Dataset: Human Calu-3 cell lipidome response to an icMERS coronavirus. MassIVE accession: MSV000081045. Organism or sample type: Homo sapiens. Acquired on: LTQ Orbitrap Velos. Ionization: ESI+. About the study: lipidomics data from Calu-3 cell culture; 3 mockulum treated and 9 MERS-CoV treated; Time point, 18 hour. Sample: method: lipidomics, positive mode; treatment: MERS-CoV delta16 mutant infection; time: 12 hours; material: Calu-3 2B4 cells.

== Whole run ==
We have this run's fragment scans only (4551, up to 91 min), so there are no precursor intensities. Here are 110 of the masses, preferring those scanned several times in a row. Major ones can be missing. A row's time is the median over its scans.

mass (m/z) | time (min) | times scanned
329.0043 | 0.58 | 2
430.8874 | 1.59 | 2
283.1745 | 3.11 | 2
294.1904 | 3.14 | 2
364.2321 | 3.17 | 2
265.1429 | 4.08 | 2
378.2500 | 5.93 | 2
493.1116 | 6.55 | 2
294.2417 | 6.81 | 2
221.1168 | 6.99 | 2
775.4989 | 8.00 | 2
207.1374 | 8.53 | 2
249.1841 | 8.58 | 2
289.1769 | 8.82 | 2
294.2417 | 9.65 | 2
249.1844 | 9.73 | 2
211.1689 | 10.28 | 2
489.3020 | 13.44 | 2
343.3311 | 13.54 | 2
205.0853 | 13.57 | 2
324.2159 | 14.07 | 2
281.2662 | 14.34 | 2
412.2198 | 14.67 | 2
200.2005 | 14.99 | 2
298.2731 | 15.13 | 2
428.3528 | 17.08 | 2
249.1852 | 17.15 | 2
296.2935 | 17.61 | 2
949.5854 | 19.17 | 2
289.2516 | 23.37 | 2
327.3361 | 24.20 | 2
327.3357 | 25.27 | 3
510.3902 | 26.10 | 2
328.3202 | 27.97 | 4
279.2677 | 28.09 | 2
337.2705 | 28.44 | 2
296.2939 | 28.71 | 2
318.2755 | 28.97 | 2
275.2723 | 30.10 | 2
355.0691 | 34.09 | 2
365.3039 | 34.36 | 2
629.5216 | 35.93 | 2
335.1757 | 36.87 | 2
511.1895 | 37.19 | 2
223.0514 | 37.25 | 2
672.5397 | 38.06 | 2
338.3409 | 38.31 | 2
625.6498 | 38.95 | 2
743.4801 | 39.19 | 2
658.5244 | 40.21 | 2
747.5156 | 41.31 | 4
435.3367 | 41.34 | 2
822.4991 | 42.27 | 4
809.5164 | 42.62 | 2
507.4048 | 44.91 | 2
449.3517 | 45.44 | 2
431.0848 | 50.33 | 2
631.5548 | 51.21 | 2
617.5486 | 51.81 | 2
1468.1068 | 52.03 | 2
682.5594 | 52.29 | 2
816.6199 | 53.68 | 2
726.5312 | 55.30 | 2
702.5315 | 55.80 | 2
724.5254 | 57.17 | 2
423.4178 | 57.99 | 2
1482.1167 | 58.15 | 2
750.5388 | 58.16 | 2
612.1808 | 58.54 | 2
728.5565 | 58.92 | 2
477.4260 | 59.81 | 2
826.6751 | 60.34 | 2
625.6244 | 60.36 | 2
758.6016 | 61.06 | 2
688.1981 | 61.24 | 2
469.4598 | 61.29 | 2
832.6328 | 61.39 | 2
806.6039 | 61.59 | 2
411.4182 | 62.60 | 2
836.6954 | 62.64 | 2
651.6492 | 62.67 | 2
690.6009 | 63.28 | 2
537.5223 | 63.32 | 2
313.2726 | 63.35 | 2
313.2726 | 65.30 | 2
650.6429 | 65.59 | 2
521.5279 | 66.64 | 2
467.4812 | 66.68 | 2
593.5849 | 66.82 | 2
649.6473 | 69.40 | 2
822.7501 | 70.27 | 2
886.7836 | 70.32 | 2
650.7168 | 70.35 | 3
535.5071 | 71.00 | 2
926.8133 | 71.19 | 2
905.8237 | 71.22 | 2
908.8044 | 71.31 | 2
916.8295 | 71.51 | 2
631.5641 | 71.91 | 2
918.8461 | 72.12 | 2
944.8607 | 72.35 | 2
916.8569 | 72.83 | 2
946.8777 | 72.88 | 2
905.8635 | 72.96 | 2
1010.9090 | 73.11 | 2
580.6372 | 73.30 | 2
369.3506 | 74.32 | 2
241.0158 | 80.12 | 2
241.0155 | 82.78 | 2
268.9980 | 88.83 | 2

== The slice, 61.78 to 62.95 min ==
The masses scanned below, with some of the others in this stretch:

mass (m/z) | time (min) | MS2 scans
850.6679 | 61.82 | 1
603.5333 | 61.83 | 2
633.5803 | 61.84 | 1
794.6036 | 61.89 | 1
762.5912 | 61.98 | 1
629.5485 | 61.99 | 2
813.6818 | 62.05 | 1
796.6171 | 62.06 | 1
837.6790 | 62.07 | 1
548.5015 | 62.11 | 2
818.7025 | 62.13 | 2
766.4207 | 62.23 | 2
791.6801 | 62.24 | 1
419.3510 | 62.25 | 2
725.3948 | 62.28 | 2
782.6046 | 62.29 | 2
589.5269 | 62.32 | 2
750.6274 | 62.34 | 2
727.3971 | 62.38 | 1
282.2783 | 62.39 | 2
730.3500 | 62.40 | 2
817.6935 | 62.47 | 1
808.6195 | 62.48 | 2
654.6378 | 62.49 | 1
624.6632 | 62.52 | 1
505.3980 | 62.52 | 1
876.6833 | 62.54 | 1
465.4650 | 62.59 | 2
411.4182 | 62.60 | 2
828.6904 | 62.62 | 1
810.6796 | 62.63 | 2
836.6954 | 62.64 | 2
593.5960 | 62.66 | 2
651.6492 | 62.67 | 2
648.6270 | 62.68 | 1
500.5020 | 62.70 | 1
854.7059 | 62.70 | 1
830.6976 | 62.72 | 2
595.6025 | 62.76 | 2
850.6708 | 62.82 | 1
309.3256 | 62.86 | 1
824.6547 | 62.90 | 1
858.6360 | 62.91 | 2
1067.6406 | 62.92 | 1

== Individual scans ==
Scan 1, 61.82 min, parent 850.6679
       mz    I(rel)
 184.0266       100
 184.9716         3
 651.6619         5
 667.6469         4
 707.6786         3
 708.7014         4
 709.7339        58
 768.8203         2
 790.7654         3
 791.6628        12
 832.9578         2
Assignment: Tentative composition C50H93NO7P+. A better scan would help confirm this.

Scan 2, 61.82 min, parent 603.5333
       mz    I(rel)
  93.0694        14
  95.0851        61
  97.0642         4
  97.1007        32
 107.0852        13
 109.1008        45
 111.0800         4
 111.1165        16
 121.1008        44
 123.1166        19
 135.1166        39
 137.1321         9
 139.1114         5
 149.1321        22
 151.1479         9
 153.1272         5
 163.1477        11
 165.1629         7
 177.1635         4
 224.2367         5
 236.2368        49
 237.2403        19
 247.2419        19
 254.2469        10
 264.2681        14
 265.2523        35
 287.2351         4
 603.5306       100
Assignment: Ion C39H71O4+, likely [M+H-H2O]+ of C39H72O5; structure open. Estimated probability 0.87. Class: Glycerolipids.
Peak formulas, by exact mass:
93.0694 = C7H9+
95.0851 = C7H11+
97.0642 = C6H9O+
97.1007 = C7H13+
107.0852 = C8H11+
109.1008 = C8H13+
111.0800 = C7H11O+
111.1165 = C8H15+
121.1008 = C9H13+
123.1166 = C9H15+
135.1166 = C10H15+
137.1321 = C10H17+
139.1114 = C9H15O+
149.1321 = C11H17+
151.1479 = C11H19+
153.1272 = C10H17O+
163.1477 = C12H19+
165.1629 = C12H21+
177.1635 = C13H21+
247.2419 = C18H31+
265.2523 = C18H33O+
603.5306 = C39H71O4+ precursor

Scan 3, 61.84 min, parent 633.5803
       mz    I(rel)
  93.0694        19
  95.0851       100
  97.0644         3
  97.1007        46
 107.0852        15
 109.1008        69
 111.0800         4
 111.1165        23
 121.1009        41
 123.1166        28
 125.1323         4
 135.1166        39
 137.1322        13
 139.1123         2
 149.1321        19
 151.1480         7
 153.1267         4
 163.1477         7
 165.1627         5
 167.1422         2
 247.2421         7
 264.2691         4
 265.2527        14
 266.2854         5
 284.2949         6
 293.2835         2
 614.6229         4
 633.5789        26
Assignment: Tentative composition C41H77O4+. Estimated probability 0.81.
Peak formulas, by exact mass:
93.0694 = C7H9+
95.0851 = C7H11+
97.1007 = C7H13+
107.0852 = C8H11+
109.1008 = C8H13+
111.1165 = C8H15+
121.1009 = C9H13+
123.1166 = C9H15+
125.1323 = C9H17+
135.1166 = C10H15+
137.1322 = C10H17+
149.1321 = C11H17+
151.1480 = C11H19+
163.1477 = C12H19+
165.1627 = C12H21+
247.2421 = C18H31+
265.2527 = C18H33O+
633.5789 = C41H77O4+ precursor

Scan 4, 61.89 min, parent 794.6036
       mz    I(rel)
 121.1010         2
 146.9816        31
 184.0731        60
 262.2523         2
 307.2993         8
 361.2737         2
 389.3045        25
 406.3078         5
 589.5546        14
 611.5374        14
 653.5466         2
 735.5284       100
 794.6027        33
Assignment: A weak lead: PC O-36:2, C44H86NO7P, [M+Na]+. Estimated probability 0.64.
Peak formulas, by exact mass:
146.9816 = C2H5NaO4P+
307.2993 = C21H39O+
389.3045 = C25H41O3+
589.5546 = C39H73O3+
735.5284 = C41H77NaO7P+
794.6027 = C44H86NNaO7P+ precursor

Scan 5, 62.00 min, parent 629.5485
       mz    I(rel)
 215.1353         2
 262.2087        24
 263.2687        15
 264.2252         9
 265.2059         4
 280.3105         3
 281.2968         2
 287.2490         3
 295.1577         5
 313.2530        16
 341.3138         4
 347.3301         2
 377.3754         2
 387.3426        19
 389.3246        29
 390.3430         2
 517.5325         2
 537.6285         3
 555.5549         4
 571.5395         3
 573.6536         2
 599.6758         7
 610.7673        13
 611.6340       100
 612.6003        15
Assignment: Tentative composition C41H73O4+. A better scan would help confirm this. Much of the strong signal is not assigned to this ion.

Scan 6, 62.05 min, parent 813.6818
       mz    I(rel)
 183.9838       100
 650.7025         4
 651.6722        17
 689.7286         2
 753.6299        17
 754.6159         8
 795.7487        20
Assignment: Tentative composition C47H94N2O6P+. A better scan would help confirm this. Much of the strong signal is not assigned to this ion.

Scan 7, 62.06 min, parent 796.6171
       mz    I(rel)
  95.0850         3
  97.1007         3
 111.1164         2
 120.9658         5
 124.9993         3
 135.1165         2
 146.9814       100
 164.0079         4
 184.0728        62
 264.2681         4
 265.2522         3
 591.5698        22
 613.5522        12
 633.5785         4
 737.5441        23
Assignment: Tentative composition C44H88NNaO7P+. Estimated probability 0.80. Class: Glycerophospholipids.
Peak formulas, by exact mass:
146.9814 = C2H5NaO4P+
164.0079 = C2H8NNaO4P+
737.5441 = C41H79NaO7P+

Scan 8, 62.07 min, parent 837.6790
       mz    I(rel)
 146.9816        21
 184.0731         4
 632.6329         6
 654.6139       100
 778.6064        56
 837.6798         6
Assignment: Likely the lipid SM 42:1;O2 (C47H95N2O6P, [M+Na]+). Estimated probability 0.83.
Peak formulas, by exact mass:
146.9816 = C2H5NaO4P+
654.6139 = C42H81NNaO2+
778.6064 = C44H86NNaO6P+
837.6798 = C47H95N2NaO6P+ precursor

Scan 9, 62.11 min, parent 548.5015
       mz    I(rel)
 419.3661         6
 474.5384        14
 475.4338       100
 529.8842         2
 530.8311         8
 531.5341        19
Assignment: Ion formula C35H66NO3+; adduct and structure open. A better scan would help confirm this.

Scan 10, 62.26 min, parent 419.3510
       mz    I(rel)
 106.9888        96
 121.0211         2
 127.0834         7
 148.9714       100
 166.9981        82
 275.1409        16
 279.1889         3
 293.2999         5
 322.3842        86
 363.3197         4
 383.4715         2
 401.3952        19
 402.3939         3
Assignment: Ion formula C27H47O3+; adduct and structure open. A better scan would help confirm this. Much of the strong signal is not assigned to this ion.

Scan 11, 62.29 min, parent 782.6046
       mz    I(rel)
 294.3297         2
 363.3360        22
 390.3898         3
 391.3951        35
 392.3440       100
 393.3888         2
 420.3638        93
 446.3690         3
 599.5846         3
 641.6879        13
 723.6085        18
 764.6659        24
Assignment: Ion formula C45H85NO7P+; adduct and structure open. A better scan would help confirm this.

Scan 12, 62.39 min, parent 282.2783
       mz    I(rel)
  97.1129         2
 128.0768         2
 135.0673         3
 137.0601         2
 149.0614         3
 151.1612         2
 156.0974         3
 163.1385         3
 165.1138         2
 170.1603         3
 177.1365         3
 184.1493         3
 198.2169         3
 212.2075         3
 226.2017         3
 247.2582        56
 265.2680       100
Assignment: Tentative composition C18H36NO+. Much of the strong signal is not assigned to this ion.

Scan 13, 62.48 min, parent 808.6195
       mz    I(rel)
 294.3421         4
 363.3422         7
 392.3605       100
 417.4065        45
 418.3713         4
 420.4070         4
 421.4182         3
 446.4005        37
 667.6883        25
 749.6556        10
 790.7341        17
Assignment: Ion formula C47H87NO7P+; adduct and structure open. A better scan would help confirm this.

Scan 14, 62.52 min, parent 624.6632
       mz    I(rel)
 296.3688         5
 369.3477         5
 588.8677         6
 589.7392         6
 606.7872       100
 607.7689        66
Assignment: Ion formula C41H86NO2+; adduct and structure open. A better scan would help confirm this.

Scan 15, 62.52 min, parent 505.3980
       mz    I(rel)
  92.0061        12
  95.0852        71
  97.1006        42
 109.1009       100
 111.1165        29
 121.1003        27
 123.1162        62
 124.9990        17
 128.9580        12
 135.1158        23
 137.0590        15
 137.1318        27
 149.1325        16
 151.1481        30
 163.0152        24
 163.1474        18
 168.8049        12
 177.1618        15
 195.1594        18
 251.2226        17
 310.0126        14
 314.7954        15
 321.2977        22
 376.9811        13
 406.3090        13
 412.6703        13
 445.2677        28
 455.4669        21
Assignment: Tentative composition C30H53N2O4+. A better scan would help confirm this. Estimated probability 0.69.
Peak formulas, by exact mass:
95.0852 = C7H11+
97.1006 = C7H13+
109.1009 = C8H13+
111.1165 = C8H15+
121.1003 = C9H13+
123.1162 = C9H15+
135.1158 = C10H15+
137.0590 = C8H9O2+
137.1318 = C10H17+
149.1325 = C11H17+
151.1481 = C11H19+
163.1474 = C12H19+
406.3090 = C28H40NO+

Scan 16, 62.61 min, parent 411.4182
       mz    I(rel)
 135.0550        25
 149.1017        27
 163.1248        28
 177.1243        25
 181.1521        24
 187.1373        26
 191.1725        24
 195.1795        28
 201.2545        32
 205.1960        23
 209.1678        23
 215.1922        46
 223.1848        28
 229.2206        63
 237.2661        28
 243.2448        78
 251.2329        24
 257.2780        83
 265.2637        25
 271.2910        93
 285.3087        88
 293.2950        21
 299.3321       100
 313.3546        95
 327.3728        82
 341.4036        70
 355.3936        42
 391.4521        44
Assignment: Tentative composition C27H55O2+. A better scan would help confirm this. Much of the strong signal is not assigned to this ion.

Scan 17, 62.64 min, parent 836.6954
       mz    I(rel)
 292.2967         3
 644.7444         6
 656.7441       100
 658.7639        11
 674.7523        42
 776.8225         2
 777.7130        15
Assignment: Ion formula C50H94NO8+; adduct and structure open. A better scan would help confirm this. Much of the strong signal is not assigned to this ion.

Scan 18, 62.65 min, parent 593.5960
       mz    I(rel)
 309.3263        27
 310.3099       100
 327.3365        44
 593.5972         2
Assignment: Likely CCCCCCCCCCCCCCCCCC(=O)NCCNC(=O)CCCCCCCCCCCCCCCCC or a close isomer (C38H76N2O2, [M+H]+). Estimated probability 0.75. Class: Fatty Acyls.
Peak formulas, by exact mass:
309.3263 = C20H41N2+
310.3099 = C20H40NO+
327.3365 = C20H43N2O+
593.5972 = C38H77N2O2+ precursor

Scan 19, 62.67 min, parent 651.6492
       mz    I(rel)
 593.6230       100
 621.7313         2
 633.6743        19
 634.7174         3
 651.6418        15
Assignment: Reads as inorganic or metal-containing ion. A better scan would help confirm this. Estimated probability 0.78.

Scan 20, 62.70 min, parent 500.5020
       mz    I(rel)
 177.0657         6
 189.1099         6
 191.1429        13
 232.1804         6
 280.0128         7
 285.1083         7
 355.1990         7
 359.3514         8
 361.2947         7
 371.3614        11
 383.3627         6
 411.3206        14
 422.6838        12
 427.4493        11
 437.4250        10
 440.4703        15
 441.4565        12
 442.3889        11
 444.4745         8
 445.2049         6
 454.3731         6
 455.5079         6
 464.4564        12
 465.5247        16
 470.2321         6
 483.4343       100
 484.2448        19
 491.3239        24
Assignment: Tentative composition C31H66NO3+. A better scan would help confirm this.

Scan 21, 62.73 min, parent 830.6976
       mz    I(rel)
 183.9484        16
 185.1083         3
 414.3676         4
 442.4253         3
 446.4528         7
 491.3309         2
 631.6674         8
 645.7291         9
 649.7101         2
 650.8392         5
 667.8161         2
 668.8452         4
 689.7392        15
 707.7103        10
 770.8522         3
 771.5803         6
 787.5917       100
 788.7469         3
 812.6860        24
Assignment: Ion formula C48H97NO7P+; adduct and structure open. A better scan would help confirm this. Much of the strong signal is not assigned to this ion.

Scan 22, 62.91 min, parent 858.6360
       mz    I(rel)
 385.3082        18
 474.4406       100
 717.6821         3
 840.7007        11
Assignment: Ion formula C51H89NO7P+; adduct and structure open. Estimated probability 0.96. Class: Glycerophospholipids. A better scan would help confirm this.
Peak formulas, by exact mass:
385.3082 = C26H41O2+

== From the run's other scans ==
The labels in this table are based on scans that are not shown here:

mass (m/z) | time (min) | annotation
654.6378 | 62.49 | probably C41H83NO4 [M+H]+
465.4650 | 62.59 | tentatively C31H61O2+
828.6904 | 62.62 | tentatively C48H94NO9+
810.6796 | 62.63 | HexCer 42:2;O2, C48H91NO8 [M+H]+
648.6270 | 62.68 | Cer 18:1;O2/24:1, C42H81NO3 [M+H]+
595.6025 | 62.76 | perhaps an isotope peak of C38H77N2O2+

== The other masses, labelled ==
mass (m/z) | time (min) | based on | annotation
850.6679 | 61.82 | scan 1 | tentatively C50H93NO7P+
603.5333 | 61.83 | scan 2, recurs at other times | probably C39H72O5 [M+H-H2O]+ (perhaps background, or a peak's tail)
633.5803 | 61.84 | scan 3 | tentatively C41H77O4+
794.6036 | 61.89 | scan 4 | tentatively PC O-36:2, C44H86NO7P [M+Na]+
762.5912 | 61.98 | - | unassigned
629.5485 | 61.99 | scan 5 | tentatively C41H73O4+ (the spectrum may be mixed)
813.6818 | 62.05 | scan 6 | tentatively C47H94N2O6P+ (the spectrum may be mixed)
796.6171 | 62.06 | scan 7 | tentatively C44H88NNaO7P+
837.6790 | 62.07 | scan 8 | likely SM 42:1;O2, C47H95N2O6P [M+Na]+
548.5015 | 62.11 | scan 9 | probably C35H66NO3+
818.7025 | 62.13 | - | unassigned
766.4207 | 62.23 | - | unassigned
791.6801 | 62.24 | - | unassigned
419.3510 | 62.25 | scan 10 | probably C27H47O3+ (the spectrum may be mixed)
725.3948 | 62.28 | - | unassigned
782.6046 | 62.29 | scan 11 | probably C45H85NO7P+
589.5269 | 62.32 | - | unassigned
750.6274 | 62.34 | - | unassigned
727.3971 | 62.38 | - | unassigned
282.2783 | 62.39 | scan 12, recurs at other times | tentatively C18H36NO+ (the spectrum may be mixed) (perhaps background, or a peak's tail)
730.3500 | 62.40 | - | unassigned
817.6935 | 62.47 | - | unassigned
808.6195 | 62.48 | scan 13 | probably C47H87NO7P+
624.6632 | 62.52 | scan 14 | probably C41H86NO2+
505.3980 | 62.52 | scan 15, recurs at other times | tentatively C30H53N2O4+ (perhaps background, or a peak's tail)
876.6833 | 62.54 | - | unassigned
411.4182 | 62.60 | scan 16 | tentatively C27H55O2+ (the spectrum may be mixed)
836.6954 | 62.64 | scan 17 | probably C50H94NO8+ (the spectrum may be mixed)
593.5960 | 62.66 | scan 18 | likely CCCCCCCCCCCCCCCCCC(=O)NCCNC(=O)CCCCCCCCCCCCCCCCC or an isomer, C38H76N2O2 [M+H]+, usually a lab contaminant
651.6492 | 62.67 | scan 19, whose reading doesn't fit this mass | unassigned
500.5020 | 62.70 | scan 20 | tentatively C31H66NO3+
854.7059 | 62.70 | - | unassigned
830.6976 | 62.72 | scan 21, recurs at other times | probably C48H97NO7P+ (the spectrum may be mixed) (perhaps background, or a peak's tail)
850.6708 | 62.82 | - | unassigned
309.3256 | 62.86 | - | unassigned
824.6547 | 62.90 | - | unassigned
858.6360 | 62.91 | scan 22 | probably C51H89NO7P+
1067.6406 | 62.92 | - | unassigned